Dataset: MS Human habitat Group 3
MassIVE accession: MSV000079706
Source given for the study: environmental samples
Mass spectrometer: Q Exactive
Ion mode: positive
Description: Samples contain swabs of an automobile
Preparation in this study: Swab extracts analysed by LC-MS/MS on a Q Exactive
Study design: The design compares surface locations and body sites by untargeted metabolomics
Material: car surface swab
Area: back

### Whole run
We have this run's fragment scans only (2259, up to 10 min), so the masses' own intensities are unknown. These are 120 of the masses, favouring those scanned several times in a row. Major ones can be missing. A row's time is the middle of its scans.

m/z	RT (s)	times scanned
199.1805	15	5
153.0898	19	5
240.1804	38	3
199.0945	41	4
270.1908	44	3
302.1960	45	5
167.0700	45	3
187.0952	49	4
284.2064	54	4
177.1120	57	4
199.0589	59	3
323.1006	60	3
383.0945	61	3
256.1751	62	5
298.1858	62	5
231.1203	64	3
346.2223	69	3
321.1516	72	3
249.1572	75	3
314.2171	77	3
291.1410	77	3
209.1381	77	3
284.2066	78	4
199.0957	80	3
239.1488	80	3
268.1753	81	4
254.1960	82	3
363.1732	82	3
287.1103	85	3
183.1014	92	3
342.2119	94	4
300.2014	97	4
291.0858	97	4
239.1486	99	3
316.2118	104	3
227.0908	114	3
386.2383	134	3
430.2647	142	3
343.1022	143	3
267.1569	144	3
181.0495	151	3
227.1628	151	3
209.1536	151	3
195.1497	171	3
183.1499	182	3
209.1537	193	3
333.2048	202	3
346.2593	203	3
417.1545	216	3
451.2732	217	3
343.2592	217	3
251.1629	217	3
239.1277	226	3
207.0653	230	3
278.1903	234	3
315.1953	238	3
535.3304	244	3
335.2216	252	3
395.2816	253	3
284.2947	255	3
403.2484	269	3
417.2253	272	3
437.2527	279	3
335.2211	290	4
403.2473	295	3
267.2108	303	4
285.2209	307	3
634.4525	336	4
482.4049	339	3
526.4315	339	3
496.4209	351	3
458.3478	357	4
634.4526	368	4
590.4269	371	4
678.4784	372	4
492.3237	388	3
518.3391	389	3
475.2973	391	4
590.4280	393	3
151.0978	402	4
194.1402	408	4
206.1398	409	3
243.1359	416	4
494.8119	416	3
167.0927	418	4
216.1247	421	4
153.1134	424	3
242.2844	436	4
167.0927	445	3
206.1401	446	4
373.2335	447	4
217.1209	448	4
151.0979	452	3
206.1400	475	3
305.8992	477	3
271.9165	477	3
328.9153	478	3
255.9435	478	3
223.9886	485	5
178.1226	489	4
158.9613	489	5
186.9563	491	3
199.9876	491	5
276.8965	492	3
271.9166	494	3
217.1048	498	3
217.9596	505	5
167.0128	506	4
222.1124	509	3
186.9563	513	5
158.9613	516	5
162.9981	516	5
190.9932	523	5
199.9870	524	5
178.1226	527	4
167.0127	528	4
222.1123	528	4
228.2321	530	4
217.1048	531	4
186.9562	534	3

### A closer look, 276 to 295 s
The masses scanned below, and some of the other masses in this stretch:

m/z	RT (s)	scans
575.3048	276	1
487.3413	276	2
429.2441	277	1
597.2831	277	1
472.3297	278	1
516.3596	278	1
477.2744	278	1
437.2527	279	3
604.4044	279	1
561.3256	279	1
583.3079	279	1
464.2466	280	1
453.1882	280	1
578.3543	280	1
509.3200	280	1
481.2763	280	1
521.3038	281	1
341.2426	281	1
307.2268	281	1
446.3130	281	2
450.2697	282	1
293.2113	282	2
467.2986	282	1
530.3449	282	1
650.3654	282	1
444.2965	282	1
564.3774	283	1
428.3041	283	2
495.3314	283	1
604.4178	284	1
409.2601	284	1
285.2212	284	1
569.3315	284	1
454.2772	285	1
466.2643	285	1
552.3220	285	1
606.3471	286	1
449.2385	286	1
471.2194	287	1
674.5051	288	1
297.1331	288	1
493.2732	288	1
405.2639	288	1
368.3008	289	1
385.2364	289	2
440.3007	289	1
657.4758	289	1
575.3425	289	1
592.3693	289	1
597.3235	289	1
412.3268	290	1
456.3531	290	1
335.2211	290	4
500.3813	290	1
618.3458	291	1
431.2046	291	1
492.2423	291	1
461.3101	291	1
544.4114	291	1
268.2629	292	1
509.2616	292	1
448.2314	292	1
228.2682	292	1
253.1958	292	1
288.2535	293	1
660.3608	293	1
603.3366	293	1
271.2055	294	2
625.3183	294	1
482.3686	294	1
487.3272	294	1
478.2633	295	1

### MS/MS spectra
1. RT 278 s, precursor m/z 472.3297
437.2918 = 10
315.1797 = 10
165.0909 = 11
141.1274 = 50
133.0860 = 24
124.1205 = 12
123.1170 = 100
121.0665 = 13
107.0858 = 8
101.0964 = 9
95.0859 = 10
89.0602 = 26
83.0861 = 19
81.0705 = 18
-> Likely formula C25H42O7 ([M+NH4]+, ion C25H46NO7+).
Fragment ions:
437.2918: C25H41O6+ (H2O + NH3 lost)
315.1797: C16H27O6+
165.0909: C10H13O2+
141.1274: C9H17O+
123.1170: C9H15+
107.0858: C8H11+
101.0964: C6H13O+
95.0859: C7H11+
83.0861: C6H11+
81.0705: C6H9+

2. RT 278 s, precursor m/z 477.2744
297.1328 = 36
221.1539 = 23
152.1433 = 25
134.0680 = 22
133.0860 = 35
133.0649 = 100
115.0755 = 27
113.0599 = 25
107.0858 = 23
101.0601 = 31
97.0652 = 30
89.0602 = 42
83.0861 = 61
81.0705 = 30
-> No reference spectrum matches. Formula: undetermined. Fragments with one fitting formula: 152.1433 C10H18N+, 107.0858 C8H11+, 101.0601 C5H9O2+, 97.0652 C6H9O+, 89.0602 C4H9O2+, 83.0861 C6H11+, 81.0705 C6H9+. Commonly read as 89.0602 (polyethylene glycol unit), though other structures fit.

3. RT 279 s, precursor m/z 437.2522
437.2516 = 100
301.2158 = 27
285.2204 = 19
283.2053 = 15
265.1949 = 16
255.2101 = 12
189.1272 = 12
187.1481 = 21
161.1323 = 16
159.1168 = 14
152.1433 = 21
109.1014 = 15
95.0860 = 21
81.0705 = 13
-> Tentative composition C24H37O7+.
Fragment ions:
437.2516: precursor
301.2158: C20H29O2+
285.2204: C20H29O+
283.2053: C20H27O+
255.2101: C19H27+
189.1272: C13H17O+
187.1481: C14H19+
161.1323: C12H17+
159.1168: C12H15+
109.1014: C8H13+
95.0860: C7H11+
81.0705: C6H9+

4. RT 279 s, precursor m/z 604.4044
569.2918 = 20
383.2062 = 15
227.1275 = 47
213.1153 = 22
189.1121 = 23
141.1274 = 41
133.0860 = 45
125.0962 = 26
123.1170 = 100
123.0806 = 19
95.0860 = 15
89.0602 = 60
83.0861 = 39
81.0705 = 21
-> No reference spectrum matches. Ranked ion formulas (unconfirmed): C31H58NO10+ 0.55. Assuming C31H58NO10+: fragment formulas: 227.1275 C12H19O4+, 189.1121 C9H17O4+, 141.1274 C9H17O+, 125.0962 C8H13O+, 123.1170 C9H15+, 123.0806 C8H11O+, 95.0860 C7H11+, 89.0602 C4H9O2+, 83.0861 C6H11+, 81.0705 C6H9+.

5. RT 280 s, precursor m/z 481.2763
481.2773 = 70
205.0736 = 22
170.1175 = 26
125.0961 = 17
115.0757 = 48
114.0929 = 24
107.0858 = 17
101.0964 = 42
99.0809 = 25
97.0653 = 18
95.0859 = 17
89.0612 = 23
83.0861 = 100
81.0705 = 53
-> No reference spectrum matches. Formula: undetermined. Fragments with one fitting formula: 115.0757 C6H11O2+, 107.0858 C8H11+, 101.0964 C6H13O+, 99.0809 C6H11O+, 97.0653 C6H9O+, 95.0859 C7H11+, 83.0861 C6H11+, 81.0705 C6H9+.

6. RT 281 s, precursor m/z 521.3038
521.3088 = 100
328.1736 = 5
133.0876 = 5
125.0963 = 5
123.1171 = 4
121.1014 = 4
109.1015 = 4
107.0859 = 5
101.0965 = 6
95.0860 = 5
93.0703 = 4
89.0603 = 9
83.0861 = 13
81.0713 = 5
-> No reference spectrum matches. Formula: undetermined. Fragments with one fitting formula: 123.1171 C9H15+, 121.1014 C9H13+, 109.1015 C8H13+, 107.0859 C8H11+, 101.0965 C6H13O+, 95.0860 C7H11+, 93.0703 C7H9+, 89.0603 C4H9O2+, 83.0861 C6H11+. Commonly read as 89.0603 (polyethylene glycol unit), though other structures fit.

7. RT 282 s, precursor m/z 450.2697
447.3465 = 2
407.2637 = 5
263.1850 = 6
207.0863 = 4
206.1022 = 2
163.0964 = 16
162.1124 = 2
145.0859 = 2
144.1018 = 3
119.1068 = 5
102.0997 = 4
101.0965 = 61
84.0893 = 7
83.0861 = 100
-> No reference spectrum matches. Ranked ion formulas (unconfirmed): C21H40NO9+ 0.75. If right, neutral C21H36O9, [M+NH4]+. Assuming C21H40NO9+: fragments: 407.2637 C20H39O8+, 263.1850 C13H27O5+, 163.0964 C7H15O4+, 119.1068 C6H15O2+, 101.0965 C6H13O+, 83.0861 C6H11+.

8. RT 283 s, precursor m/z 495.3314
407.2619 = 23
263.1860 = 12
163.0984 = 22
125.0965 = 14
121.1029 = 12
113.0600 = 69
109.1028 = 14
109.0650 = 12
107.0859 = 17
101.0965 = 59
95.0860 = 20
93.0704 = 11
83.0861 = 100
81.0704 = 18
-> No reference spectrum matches. Formula: undetermined. Fragments with one fitting formula: 125.0965 C8H13O+, 113.0600 C6H9O2+, 109.0650 C7H9O+, 107.0859 C8H11+, 101.0965 C6H13O+, 95.0860 C7H11+, 93.0704 C7H9+, 83.0861 C6H11+, 81.0704 C6H9+.

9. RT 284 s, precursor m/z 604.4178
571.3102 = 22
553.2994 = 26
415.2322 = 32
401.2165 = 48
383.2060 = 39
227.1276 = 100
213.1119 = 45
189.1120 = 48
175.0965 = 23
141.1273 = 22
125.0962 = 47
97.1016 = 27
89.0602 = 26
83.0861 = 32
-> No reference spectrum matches. Ranked ion formulas (unconfirmed): C33H59NNaO7+ 0.13. Fragments with one fitting formula: 97.1016 C7H13+, 89.0602 C4H9O2+, 83.0861 C6H11+. Commonly read as 89.0602 (polyethylene glycol unit), though other structures fit.

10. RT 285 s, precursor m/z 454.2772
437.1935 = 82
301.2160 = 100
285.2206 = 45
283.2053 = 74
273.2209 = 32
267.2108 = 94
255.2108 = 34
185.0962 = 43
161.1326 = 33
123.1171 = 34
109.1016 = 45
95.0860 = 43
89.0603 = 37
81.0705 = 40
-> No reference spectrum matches. Formula: undetermined. Fragments with one fitting formula: 161.1326 C12H17+, 123.1171 C9H15+, 109.1016 C8H13+, 95.0860 C7H11+, 89.0603 C4H9O2+, 81.0705 C6H9+. Commonly read as 89.0603 (polyethylene glycol unit), though other structures fit.

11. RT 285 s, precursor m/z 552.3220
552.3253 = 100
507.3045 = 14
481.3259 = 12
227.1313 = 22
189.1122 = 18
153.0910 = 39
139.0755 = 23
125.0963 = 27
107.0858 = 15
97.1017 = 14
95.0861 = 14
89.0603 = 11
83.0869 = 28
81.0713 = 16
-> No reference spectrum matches. Formula: undetermined. Fragments with one fitting formula: 107.0858 C8H11+, 97.1017 C7H13+, 95.0861 C7H11+, 89.0603 C4H9O2+. Commonly read as 89.0603 (polyethylene glycol unit), though other structures fit.

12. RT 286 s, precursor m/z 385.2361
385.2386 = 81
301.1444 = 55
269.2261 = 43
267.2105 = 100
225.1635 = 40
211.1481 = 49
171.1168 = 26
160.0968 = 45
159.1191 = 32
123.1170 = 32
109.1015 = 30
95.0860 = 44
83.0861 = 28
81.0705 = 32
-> The ion is C24H33O4+.
Fragment ions:
385.2386: precursor
301.1444: C18H21O4+ (C6H12 lost)
269.2261: C20H29+
267.2105: C20H27+
225.1635: C17H21+
211.1481: C16H19+
171.1168: C13H15+
123.1170: C9H15+
109.1015: C8H13+
95.0860: C7H11+
83.0861: C6H11+
81.0705: C6H9+

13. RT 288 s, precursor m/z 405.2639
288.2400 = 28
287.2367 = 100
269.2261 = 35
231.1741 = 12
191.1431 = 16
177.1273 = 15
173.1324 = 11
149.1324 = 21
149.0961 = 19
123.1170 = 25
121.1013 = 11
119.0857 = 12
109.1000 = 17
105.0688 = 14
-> The ion is C24H37O5+.
Fragment ions:
287.2367: C20H31O+
269.2261: C20H29+
231.1741: C16H23O+
191.1431: C13H19O+
177.1273: C12H17O+
173.1324: C13H17+
149.1324: C11H17+
149.0961: C10H13O+
123.1170: C9H15+
121.1013: C9H13+
119.0857: C9H11+

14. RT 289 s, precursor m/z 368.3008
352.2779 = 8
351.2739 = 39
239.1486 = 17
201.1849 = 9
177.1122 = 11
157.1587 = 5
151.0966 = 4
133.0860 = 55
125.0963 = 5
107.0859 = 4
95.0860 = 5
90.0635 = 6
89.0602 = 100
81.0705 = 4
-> Tentatively 3,6,9,12,15-Pentaoxatricosan-1-ol, CCCCCCCCOCCOCCOCCOCCOCCO or a related isomer (C18H38O6, [M+NH4]+). Likely class: Organooxygen compounds.
Fragment ions:
351.2739: C18H39O6+ (NH3 lost)
239.1486: C10H23O6+
201.1849: C12H25O2+
177.1122: C8H17O4+
157.1587: C10H21O+
151.0966: C6H15O4+
125.0963: C8H13O+
95.0860: C7H11+
89.0602: C4H9O2+
Structure candidates for C18H38O6 [M+NH4]+, most likely first:
3,6,9,12,15-Pentaoxatricosan-1-ol, CCCCCCCCOCCOCCOCCOCCOCCO: 0.36
not listed: 0.64

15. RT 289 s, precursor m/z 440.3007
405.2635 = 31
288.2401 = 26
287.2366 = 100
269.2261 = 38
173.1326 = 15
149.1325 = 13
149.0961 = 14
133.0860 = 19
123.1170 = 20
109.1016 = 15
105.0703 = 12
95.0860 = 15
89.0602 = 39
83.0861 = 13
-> Likely formula C24H38O6 ([M+NH4]+, ion C24H42NO6+). Likely class: Prenol lipids.
Fragment ions:
405.2635: C24H37O5+ (H2O + NH3 lost)
287.2366: C20H31O+
173.1326: C13H17+
149.1325: C11H17+
149.0961: C10H13O+
123.1170: C9H15+
109.1016: C8H13+
105.0703: C8H9+
95.0860: C7H11+
83.0861: C6H11+

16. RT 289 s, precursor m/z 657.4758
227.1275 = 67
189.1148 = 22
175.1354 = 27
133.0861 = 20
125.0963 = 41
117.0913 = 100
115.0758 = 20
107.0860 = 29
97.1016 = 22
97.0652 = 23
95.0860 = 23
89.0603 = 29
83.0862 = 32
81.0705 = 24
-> [M+H]+ of C33H68O12, probably PPG (11), CC(O)COC(C)COC(C)COC(C)COC(C)COC(C)COC(C)COC(C)COC(C)COC(C)COC(C)CO. A better scan would help confirm this.
Fragment ions:
227.1275: C12H19O4+
125.0963: C8H13O+
117.0913: C6H13O2+
115.0758: C6H11O2+
107.0860: C8H11+
97.1016: C7H13+
97.0652: C6H9O+
95.0860: C7H11+
89.0603: C4H9O2+ (piece *COC(C)CO)
83.0862: C6H11+
81.0705: C6H9+
Structure candidates for C33H68O12 [M+H]+, most likely first:
PPG (11), CC(O)COC(C)COC(C)COC(C)COC(C)COC(C)COC(C)COC(C)COC(C)COC(C)COC(C)CO: 0.81
not listed: 0.19

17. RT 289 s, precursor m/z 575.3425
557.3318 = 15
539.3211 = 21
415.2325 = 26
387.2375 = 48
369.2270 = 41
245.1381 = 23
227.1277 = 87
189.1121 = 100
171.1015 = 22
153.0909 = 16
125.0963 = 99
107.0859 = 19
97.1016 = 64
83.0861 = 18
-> Tentative composition C29H51O11+.
Fragment ions:
557.3318: C29H49O10+ (H2O lost)
539.3211: C29H47O9+ (2 H2O lost)
415.2325: C21H35O8+
387.2375: C20H35O7+
369.2270: C20H33O6+
245.1381: C12H21O5+
227.1277: C12H19O4+
189.1121: C9H17O4+
171.1015: C9H15O3+
153.0909: C9H13O2+
125.0963: C8H13O+
107.0859: C8H11+
97.1016: C7H13+
83.0861: C6H11+

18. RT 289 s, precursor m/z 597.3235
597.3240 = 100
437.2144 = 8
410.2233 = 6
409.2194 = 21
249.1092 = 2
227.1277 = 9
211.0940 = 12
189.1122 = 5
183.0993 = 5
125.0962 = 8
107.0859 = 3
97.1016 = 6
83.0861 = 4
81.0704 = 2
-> Tentative composition C29H50NaO11+.
Fragment ions:
597.3240: precursor
437.2144: C21H34NaO8+
409.2194: C20H34NaO7+
249.1092: C12H18NaO4+
227.1277: C12H19O4+
211.0940: C9H16NaO4+
189.1122: C9H17O4+
183.0993: C8H16NaO3+
125.0962: C8H13O+
107.0859: C8H11+
97.1016: C7H13+
83.0861: C6H11+
81.0704: C6H9+

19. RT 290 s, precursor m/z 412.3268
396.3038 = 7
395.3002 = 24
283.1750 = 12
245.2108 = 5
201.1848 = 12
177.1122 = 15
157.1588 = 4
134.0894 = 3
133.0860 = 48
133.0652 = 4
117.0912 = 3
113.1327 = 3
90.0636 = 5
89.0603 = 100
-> Likely formula C20H42O7 ([M+NH4]+, ion C20H46NO7+).
Fragment ions:
395.3002: C20H43O7+ (NH3 lost)
283.1750: C12H27O7+
201.1848: C12H25O2+
177.1122: C8H17O4+
157.1588: C10H21O+
89.0603: C4H9O2+
Structure candidates for C20H42O7 [M+NH4]+, most likely first:
CCCCCCCCOCCOCCOCCOCCOCCOCCO: 0.38
CCCCC(CC)COCCOCCOCCOCCOCCOCCO: 0.04
not listed: 0.58

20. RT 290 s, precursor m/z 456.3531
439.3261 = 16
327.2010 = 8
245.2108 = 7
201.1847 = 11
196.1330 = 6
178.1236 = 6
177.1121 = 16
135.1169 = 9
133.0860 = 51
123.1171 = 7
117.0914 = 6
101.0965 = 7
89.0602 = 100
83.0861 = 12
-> Likely formula C22H46O8 ([M+NH4]+, ion C22H50NO8+).
Fragment ions:
439.3261: C22H47O8+ (NH3 lost)
327.2010: C14H31O8+
245.2108: C14H29O3+
201.1847: C12H25O2+
196.1330: C11H18NO2+
178.1236: C11H16NO+
177.1121: C8H17O4+
135.1169: C10H15+
123.1171: C9H15+
117.0914: C6H13O2+
101.0965: C6H13O+
89.0602: C4H9O2+
83.0861: C6H11+
Structure candidates for C22H46O8 [M+NH4]+, most likely first:
CCCCCCCCOCCOCCOCCOCCOCCOCCOCCO: 0.50
CCCCC(CC)COCCOCCOCCOCCOCCOCCOCCO: 0.07
not listed: 0.43

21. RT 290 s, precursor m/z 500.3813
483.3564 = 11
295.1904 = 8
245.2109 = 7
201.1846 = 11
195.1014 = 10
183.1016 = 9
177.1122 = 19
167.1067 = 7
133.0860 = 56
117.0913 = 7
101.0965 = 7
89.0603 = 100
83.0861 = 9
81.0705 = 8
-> Likely formula C24H50O9 ([M+NH4]+, ion C24H54NO9+). Likely class: Organooxygen compounds.
Fragment ions:
245.2109: C14H29O3+
201.1846: C12H25O2+
195.1014: C11H15O3+
183.1016: C10H15O3+
177.1122: C8H17O4+
167.1067: C10H15O2+
117.0913: C6H13O2+
101.0965: C6H13O+
89.0603: C4H9O2+
83.0861: C6H11+
81.0705: C6H9+
Structure candidates for C24H50O9 [M+NH4]+, most likely first:
CCCCCCCCOCCOCCOCCOCCOCCOCCOCCOCCO: 0.37
not listed: 0.63

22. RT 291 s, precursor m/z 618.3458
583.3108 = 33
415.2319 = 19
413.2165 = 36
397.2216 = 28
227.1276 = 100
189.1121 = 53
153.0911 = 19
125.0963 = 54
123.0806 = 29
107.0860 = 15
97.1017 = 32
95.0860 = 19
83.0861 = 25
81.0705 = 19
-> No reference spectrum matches. Ranked ion formulas (unconfirmed): C30H52NO12+ 0.12. Mass differences fit H2O + NH3 to 583.3108. Fragments with one fitting formula: 107.0860 C8H11+, 97.1017 C7H13+, 95.0860 C7H11+, 83.0861 C6H11+, 81.0705 C6H9+.

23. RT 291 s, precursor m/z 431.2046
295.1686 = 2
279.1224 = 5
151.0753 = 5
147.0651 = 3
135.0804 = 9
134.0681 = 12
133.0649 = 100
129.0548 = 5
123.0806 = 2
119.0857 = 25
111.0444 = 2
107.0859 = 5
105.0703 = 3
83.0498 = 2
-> Tentative composition C24H31O7+.
Fragment ions:
279.1224: C15H19O5+
151.0753: C9H11O2+
135.0804: C9H11O+
133.0649: C9H9O+
129.0548: C6H9O3+
119.0857: C9H11+
107.0859: C8H11+

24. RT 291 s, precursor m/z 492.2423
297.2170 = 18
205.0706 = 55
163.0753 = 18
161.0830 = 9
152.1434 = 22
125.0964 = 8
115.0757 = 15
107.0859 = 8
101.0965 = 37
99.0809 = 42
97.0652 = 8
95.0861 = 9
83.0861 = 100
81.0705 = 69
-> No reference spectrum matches. Formula: undetermined. Fragments with one fitting formula: 152.1434 C10H18N+, 125.0964 C8H13O+, 115.0757 C6H11O2+, 107.0859 C8H11+, 101.0965 C6H13O+, 99.0809 C6H11O+, 97.0652 C6H9O+, 95.0861 C7H11+, 83.0861 C6H11+, 81.0705 C6H9+.

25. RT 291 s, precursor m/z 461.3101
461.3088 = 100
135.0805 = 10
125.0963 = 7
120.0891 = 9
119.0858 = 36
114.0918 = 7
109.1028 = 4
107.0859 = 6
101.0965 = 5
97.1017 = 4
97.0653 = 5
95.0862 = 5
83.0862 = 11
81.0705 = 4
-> Elutes with scan 20, and together they fit one molecule, C22H46O8, as [M+NH4]+ there and [M+Na]+ here. Going by this scan only: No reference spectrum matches. Formula: undetermined. Fragments with one fitting formula: 119.0858 C9H11+, 114.0918 C6H12NO+, 107.0859 C8H11+, 101.0965 C6H13O+, 97.1017 C7H13+, 97.0653 C6H9O+, 95.0862 C7H11+, 83.0862 C6H11+, 81.0705 C6H9+.

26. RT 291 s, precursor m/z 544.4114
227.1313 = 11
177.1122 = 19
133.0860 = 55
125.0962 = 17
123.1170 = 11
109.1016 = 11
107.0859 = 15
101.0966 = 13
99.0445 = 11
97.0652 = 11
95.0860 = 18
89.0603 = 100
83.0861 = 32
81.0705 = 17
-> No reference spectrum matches. Formula: undetermined. Fragments with one fitting formula: 123.1170 C9H15+, 109.1016 C8H13+, 107.0859 C8H11+, 101.0966 C6H13O+, 99.0445 C5H7O2+, 97.0652 C6H9O+, 95.0860 C7H11+, 89.0603 C4H9O2+, 83.0861 C6H11+, 81.0705 C6H9+. Commonly read as 89.0603 (polyethylene glycol unit), though other structures fit.

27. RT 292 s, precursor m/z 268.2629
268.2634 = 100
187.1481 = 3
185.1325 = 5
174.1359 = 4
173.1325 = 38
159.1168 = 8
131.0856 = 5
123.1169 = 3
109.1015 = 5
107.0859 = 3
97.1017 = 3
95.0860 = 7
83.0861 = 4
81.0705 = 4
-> Tentative composition C17H34NO+. This ion alone may not settle the call.

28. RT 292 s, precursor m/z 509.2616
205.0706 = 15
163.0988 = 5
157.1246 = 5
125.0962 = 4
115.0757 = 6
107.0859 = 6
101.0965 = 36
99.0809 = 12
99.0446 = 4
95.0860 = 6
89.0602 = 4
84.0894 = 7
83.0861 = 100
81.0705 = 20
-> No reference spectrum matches. Ranked ion formulas (unconfirmed): C23H41O12+ 0.11. Fragments with one fitting formula: 115.0757 C6H11O2+, 107.0859 C8H11+, 101.0965 C6H13O+, 99.0809 C6H11O+, 95.0860 C7H11+, 83.0861 C6H11+, 81.0705 C6H9+.

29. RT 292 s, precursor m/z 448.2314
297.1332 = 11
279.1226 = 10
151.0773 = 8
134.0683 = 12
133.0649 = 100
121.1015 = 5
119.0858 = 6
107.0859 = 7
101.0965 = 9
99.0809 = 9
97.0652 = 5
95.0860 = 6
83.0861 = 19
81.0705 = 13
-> Likely formula C24H30O7 ([M+NH4]+, ion C24H34NO7+).
Fragment ions:
297.1332: C15H21O6+
279.1226: C15H19O5+
133.0649: C9H9O+
121.1015: C9H13+
119.0858: C9H11+
107.0859: C8H11+
101.0965: C6H13O+
99.0809: C6H11O+
97.0652: C6H9O+
95.0860: C7H11+
83.0861: C6H11+
81.0705: C6H9+

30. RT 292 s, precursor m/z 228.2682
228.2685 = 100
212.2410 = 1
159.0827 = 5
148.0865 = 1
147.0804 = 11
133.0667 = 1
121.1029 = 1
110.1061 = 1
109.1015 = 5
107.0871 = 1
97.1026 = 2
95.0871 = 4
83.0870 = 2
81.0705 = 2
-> The ion is C15H34N+. A better scan would help confirm this.

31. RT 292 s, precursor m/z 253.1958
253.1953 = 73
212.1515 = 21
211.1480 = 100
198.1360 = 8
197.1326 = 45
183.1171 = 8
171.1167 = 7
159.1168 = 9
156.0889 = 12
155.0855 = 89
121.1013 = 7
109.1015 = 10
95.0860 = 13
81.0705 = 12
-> The ion is C19H25+.
Fragment ions:
253.1953: precursor
211.1480: C16H19+ (C3H6 lost)
197.1326: C15H17+ (C4H8 lost)
183.1171: C14H15+ (C5H10 lost)
171.1167: C13H15+ (C6H10 lost)
159.1168: C12H15+ (C7H10 lost)
155.0855: C12H11+ (C7H14 lost)
121.1013: C9H13+
109.1015: C8H13+
95.0860: C7H11+
81.0705: C6H9+

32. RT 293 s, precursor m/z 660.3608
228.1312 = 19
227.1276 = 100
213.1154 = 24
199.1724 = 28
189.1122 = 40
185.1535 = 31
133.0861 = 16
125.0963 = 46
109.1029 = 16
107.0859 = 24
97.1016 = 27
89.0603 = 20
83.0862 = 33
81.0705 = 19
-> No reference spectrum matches. Formula: undetermined. Fragments with one fitting formula: 107.0859 C8H11+, 97.1016 C7H13+, 89.0603 C4H9O2+, 83.0862 C6H11+, 81.0705 C6H9+. Commonly read as 89.0603 (polyethylene glycol unit), though other structures fit.

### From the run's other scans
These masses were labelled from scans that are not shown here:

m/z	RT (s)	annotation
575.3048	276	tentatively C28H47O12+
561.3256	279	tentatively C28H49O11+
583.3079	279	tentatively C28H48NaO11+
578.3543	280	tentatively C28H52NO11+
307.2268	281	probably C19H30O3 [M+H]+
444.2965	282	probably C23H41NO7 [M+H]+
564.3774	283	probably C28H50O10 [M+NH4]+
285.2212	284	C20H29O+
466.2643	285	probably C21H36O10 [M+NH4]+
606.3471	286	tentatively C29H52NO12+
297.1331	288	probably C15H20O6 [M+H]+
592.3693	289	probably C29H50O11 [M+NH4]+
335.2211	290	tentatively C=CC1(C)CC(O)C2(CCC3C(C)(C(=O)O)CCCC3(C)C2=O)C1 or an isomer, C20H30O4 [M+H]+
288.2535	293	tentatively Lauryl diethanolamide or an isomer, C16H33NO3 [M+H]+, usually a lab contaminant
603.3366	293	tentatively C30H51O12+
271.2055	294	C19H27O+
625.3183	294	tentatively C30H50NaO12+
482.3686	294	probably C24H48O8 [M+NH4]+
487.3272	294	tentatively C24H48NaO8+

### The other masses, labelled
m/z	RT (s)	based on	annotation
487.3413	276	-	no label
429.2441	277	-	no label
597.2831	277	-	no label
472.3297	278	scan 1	probably C25H42O7 [M+NH4]+
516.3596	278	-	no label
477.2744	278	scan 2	no label
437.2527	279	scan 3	tentatively C24H37O7+
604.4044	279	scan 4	no label
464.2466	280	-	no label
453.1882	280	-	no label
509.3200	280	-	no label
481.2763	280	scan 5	no label
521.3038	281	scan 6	no label
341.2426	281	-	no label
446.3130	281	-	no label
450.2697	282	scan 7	no label
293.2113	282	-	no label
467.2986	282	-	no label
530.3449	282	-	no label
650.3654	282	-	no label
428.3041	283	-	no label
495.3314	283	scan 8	no label
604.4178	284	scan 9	no label
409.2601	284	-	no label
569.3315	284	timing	probably [M+Na]+ of the molecule that gives 564.3774 (C28H50O10)
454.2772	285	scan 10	no label
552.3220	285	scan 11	no label
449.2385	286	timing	probably [M+H]+ of the molecule that gives 466.2643 (C21H36O10)
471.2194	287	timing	probably [M+Na]+ of the molecule that gives 466.2643 (C21H36O10)
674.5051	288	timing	probably [M+NH4]+ of the molecule that gives 657.4758 (likely PPG (11)), usually a lab contaminant
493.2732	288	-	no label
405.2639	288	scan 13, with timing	probably [M+H-H2O]+ of the molecule that gives 440.3007 (C24H38O6)
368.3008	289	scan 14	tentatively 3,6,9,12,15-Pentaoxatricosan-1-ol or an isomer, C18H38O6 [M+NH4]+, usually a lab contaminant
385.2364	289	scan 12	C24H33O4+
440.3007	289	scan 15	probably C24H38O6 [M+NH4]+
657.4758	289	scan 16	likely PPG (11), C33H68O12 [M+H]+, usually a lab contaminant
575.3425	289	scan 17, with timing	probably [M+H]+ of the molecule that gives 592.3693 (C29H50O11)
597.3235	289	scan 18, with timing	probably [M+Na]+ of the molecule that gives 592.3693 (C29H50O11)
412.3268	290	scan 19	probably C20H42O7 [M+NH4]+, in a PEG-type series, so probably a contaminant
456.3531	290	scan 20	probably C22H46O8 [M+NH4]+, in a PEG-type series, so probably a contaminant
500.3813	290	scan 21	probably C24H50O9 [M+NH4]+, in a PEG-type series, so probably a contaminant
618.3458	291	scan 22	no label
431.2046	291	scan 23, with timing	probably [M+H]+ of the molecule that gives 448.2314 (C24H30O7)
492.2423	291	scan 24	no label
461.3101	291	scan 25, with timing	probably [M+Na]+ of the molecule that gives 456.3531 (C22H46O8), in a PEG-type series, so probably a contaminant
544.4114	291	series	probably an ethoxylated polymer, in a series 44.026 Da apart in neutral mass
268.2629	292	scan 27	tentatively C17H34NO+
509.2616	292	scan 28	no label
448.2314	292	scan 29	probably C24H30O7 [M+NH4]+
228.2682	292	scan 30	probably C15H34N+
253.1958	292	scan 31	C19H25+
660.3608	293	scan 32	no label
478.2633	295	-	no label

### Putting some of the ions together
- At 283 s, 2 masses probably come from one molecule, C28H50O10: 564.3774 [M+NH4]+ and 569.3315 [M+Na]+.
- At 285 s, 3 masses probably come from one molecule, C21H36O10: 466.2643 [M+NH4]+, 449.2385 [M+H]+ and 471.2194 [M+Na]+.
- At 289 s, 2 masses probably come from one molecule, C24H38O6: 440.3007 [M+NH4]+ and 405.2639 [M+H-H2O]+.
- At 289 s, 2 masses probably come from one molecule, likely PPG (11) (C33H68O12), usually a lab contaminant: 657.4758 [M+H]+ and 674.5051 [M+NH4]+.
- At 289 s, 3 masses probably come from one molecule, C29H50O11: 592.3693 [M+NH4]+, 575.3425 [M+H]+ and 597.3235 [M+Na]+.
- At 290 s, 2 masses probably come from one molecule, C22H46O8, in a PEG-type series, so probably a contaminant: 456.3531 [M+NH4]+ and 461.3101 [M+Na]+.
- At 292 s, 2 masses probably come from one molecule, C24H30O7: 448.2314 [M+NH4]+ and 431.2046 [M+H]+.